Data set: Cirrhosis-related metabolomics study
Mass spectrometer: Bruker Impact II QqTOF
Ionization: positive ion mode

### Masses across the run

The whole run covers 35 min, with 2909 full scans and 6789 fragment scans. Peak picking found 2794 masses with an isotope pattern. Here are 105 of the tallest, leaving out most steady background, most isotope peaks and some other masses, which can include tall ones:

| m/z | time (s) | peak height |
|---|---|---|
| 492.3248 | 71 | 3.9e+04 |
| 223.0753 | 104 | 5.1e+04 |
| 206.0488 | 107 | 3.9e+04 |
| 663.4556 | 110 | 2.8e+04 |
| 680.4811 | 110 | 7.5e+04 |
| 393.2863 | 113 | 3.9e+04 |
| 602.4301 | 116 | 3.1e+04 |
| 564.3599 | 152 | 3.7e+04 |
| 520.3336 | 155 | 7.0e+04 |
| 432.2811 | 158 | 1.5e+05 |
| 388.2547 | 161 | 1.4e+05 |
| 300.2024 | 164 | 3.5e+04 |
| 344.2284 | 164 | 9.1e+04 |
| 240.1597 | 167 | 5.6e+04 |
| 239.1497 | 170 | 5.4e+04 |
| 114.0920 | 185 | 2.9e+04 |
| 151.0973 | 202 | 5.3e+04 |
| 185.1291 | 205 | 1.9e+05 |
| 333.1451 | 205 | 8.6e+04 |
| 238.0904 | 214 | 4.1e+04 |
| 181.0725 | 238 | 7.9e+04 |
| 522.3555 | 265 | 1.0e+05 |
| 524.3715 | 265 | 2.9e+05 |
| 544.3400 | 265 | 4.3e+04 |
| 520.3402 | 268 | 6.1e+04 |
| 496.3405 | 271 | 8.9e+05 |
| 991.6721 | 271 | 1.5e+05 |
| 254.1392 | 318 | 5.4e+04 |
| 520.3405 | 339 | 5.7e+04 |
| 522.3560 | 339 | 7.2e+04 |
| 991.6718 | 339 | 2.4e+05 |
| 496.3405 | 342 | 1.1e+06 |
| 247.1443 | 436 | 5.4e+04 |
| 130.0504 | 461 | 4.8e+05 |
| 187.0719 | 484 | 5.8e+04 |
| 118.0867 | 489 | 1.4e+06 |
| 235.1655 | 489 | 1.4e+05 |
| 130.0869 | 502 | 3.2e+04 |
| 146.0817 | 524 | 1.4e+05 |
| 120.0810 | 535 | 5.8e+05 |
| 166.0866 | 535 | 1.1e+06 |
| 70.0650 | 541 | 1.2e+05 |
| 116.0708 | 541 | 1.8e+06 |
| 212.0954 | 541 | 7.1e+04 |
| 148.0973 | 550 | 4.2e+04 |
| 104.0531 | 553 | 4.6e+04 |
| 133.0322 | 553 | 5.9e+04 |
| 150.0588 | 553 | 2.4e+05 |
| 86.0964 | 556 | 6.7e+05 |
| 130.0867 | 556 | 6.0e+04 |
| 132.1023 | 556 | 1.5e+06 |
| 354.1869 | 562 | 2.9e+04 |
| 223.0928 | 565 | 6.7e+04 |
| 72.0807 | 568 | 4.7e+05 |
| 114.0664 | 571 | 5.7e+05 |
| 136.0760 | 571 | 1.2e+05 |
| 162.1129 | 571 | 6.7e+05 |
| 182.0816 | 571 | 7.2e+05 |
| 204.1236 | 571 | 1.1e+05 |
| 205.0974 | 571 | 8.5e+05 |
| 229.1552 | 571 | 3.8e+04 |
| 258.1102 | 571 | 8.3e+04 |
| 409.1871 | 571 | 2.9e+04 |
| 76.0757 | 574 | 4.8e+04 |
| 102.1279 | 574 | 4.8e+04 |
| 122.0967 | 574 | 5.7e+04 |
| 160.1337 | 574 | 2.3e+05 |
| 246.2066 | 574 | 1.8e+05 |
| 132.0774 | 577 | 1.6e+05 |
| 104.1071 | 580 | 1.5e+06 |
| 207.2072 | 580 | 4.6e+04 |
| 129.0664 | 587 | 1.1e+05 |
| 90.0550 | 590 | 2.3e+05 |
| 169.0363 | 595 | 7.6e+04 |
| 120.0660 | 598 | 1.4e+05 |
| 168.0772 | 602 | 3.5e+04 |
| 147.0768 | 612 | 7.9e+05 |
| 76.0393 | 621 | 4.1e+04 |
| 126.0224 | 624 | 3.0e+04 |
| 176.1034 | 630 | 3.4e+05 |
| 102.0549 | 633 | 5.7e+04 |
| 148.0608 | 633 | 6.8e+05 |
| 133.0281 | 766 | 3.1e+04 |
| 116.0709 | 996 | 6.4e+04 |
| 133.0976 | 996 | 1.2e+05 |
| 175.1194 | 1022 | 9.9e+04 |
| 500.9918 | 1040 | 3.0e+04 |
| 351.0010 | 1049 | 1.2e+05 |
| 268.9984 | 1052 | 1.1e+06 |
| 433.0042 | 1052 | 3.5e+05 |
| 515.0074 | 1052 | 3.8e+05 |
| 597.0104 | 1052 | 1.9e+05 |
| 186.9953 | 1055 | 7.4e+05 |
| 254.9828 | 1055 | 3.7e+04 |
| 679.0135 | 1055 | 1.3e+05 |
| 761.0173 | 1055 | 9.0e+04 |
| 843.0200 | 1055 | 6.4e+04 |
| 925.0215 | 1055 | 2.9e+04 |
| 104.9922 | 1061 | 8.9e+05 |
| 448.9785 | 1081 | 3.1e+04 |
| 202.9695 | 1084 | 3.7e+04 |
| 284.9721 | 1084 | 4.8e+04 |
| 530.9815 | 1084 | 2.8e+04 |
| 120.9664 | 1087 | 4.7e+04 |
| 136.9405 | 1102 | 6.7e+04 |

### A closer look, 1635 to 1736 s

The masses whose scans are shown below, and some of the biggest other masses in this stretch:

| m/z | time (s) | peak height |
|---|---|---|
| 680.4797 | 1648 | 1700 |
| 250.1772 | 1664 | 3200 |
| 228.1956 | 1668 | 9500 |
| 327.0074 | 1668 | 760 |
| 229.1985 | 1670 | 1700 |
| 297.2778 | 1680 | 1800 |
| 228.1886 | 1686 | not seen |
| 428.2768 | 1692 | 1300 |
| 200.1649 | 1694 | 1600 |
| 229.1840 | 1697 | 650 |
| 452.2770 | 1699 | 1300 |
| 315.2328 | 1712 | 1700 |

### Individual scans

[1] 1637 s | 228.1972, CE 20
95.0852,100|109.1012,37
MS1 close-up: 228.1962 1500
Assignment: Composition C13H26NO2+; not identified further. This scan alone may not settle the call.
Peaks: 95.0852 C7H11+; 109.1012 C8H13+

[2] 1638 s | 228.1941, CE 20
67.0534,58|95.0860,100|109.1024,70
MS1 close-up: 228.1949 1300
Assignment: Composition C13H26NO2+; not identified further. This scan alone may not settle the call.
Peaks: 67.0534 C5H7+; 95.0860 C7H11+; 109.1024 C8H13+

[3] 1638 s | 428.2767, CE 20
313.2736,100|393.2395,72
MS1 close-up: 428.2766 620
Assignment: Composition C19H43NO7P+; not identified further. This scan alone may not settle the call.

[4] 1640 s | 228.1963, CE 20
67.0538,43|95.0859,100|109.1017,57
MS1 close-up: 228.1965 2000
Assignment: Composition C13H26NO2+; not identified further.
Peaks: 67.0538 C5H7+; 95.0859 C7H11+; 109.1017 C8H13+

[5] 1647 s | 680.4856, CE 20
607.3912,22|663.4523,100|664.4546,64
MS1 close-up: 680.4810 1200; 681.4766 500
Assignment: Tentative composition C42H67NO4P+.
Peaks: 607.3912 C38H56O4P+ (C4H11N lost); 663.4523 C42H64O4P+ (NH3 lost); 664.4546 C41H63NO4P+ (CH4 lost)

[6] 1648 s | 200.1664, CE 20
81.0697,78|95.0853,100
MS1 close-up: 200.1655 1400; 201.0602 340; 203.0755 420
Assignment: Composition C11H22NO2+; not identified further. This scan alone may not settle the call.
Peaks: 81.0697 C6H9+; 95.0853 C7H11+

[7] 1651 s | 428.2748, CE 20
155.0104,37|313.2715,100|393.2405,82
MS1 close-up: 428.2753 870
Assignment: Composition C19H43NO7P+; not identified further. This scan alone may not settle the call.
Peaks: 155.0104 C3H8O5P+; 393.2405 C19H38O6P+ (H2O + NH3 lost)

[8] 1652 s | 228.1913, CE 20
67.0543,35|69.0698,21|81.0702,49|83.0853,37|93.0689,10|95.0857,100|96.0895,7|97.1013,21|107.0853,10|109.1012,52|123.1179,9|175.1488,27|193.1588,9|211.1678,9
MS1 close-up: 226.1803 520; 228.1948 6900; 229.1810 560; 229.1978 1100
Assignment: Formula: undetermined. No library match.

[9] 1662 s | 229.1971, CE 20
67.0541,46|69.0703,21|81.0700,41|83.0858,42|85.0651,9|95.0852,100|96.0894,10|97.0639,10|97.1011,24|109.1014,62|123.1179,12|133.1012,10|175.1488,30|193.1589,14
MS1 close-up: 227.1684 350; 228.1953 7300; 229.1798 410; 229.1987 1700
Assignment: Composition C17H25+; not identified further. This scan alone may not settle the call.
Peaks: 67.0541 C5H7+; 69.0703 C5H9+; 81.0700 C6H9+; 83.0858 C6H11+; 95.0852 C7H11+; 97.1011 C7H13+; 109.1014 C8H13+; 123.1179 C9H15+; 133.1012 C10H13+ (C7H12 lost); 175.1488 C13H19+ (C4H6 lost)

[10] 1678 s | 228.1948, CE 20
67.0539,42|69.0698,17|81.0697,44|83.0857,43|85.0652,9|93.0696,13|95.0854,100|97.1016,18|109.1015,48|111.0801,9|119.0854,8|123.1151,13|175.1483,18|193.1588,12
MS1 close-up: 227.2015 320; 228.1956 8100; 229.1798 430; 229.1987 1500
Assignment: Composition C13H26NO2+; not identified further. This scan alone may not settle the call.
Peaks: 67.0539 C5H7+; 69.0698 C5H9+; 81.0697 C6H9+; 83.0857 C6H11+; 85.0652 C5H9O+; 93.0696 C7H9+; 95.0854 C7H11+; 97.1016 C7H13+; 109.1015 C8H13+; 111.0801 C7H11O+; 119.0854 C9H11+; 175.1483 C13H19+ (2 H2O + NH3 lost); 193.1588 C13H21O+ (H2O + NH3 lost)

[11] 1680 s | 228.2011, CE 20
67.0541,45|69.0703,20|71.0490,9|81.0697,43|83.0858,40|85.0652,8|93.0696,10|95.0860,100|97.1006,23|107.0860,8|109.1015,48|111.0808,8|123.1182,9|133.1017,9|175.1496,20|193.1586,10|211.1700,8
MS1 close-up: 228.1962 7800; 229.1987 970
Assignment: Formula: undetermined. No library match.

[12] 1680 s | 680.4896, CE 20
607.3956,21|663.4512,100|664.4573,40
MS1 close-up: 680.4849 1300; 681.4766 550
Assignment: Tentative composition C42H67NO4P+.
Peaks: 607.3956 C38H56O4P+ (C4H11N lost); 663.4512 C42H64O4P+ (NH3 lost)

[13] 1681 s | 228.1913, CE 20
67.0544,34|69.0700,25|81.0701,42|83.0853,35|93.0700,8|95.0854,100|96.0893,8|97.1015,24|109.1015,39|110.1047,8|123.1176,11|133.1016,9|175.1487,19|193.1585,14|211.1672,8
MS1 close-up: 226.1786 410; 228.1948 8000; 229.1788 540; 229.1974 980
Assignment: Formula: undetermined. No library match.

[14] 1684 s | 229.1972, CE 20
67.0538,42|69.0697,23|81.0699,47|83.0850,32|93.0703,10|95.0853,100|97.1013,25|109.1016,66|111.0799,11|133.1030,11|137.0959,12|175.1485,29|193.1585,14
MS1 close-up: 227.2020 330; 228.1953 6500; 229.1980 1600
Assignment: Composition C17H25+; not identified further. This scan alone may not settle the call.
Peaks: 67.0538 C5H7+; 69.0697 C5H9+; 81.0699 C6H9+; 83.0850 C6H11+; 93.0703 C7H9+; 95.0853 C7H11+; 97.1013 C7H13+; 109.1016 C8H13+; 133.1030 C10H13+ (C7H12 lost); 175.1485 C13H19+ (C4H6 lost)

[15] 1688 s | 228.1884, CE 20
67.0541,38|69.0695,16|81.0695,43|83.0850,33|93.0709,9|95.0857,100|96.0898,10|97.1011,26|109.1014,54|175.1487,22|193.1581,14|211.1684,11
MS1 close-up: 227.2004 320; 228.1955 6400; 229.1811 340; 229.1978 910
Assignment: Formula: undetermined. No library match.

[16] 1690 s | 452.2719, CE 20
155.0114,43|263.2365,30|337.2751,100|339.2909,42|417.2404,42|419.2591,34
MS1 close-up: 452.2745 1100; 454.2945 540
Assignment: Tentative composition C21H43NO7P+.
Peaks: 263.2365 C18H31O+; 417.2404 C21H38O6P+ (H2O + NH3 lost)

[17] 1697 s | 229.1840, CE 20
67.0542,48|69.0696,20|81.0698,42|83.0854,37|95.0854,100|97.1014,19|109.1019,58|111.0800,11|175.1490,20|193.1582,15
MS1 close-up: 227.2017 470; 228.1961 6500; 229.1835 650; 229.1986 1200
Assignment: Formula: undetermined. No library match. The spectrum may be mixed.

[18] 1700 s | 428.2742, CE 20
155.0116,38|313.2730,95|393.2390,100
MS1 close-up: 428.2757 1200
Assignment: Likely the lipid LPA 16:0 (C19H39O7P, [M+NH4]+).
Peaks: 393.2390 C19H38O6P+ (H2O + NH3 lost)

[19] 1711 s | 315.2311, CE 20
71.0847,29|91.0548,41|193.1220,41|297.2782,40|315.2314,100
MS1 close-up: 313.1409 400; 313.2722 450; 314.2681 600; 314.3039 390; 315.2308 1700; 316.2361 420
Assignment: Composition C21H31O2+; not identified further. This scan alone may not settle the call.
Peaks: 71.0847 C5H11+; 91.0548 C7H7+; 193.1220 C12H17O2+; 315.2314 C21H31O2+ (precursor)
Candidates for C21H30O2 [M+H]+, with the chance of each: delta9-Tetrahydrocannabinol, CCCCCc1cc(O)c2c(c1)OC(C)(C)C1CCC(C)=CC21 0.26; delta-8-tetrahydrocannabinol, CCCCCc1cc(O)c2c(c1)OC(C)(C)C1CC=C(C)CC21 0.07; Cannabidiol, C=C(C)C1CCC(C)=CC1c1c(O)cc(CCCCC)cc1O 0.07; other 0.60

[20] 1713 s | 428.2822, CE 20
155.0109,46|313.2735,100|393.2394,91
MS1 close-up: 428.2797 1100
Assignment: Composition C19H43NO7P+; not identified further.
Peaks: 155.0109 C3H8O5P+; 393.2394 C19H38O6P+ (H2O + NH3 lost)

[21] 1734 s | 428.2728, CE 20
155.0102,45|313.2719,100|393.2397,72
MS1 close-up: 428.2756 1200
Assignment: Composition C19H43NO7P+; not identified further.
Peaks: 155.0102 C3H8O5P+; 393.2397 C19H38O6P+ (H2O + NH3 lost)

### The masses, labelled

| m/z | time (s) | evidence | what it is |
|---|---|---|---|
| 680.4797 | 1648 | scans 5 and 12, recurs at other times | tentatively C42H67NO4P+ (perhaps background, or a peak's tail) |
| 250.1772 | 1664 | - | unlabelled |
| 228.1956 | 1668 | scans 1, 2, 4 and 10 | probably C13H26NO2+ |
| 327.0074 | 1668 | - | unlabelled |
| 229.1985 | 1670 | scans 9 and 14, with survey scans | probably an isotope peak of 228.1956, and not the ion that its scan alone suggests |
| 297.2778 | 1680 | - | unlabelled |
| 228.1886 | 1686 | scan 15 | unlabelled |
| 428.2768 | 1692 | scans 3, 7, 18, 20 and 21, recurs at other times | likely LPA 16:0, C19H39O7P [M+NH4]+ (perhaps background, or a peak's tail) |
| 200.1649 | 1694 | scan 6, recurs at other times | probably C11H22NO2+ (perhaps background, or a peak's tail) |
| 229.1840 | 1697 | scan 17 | unlabelled |
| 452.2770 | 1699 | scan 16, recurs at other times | tentatively C21H43NO7P+ (perhaps background, or a peak's tail) |
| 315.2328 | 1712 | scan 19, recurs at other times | probably C21H31O2+ (perhaps background, or a peak's tail) |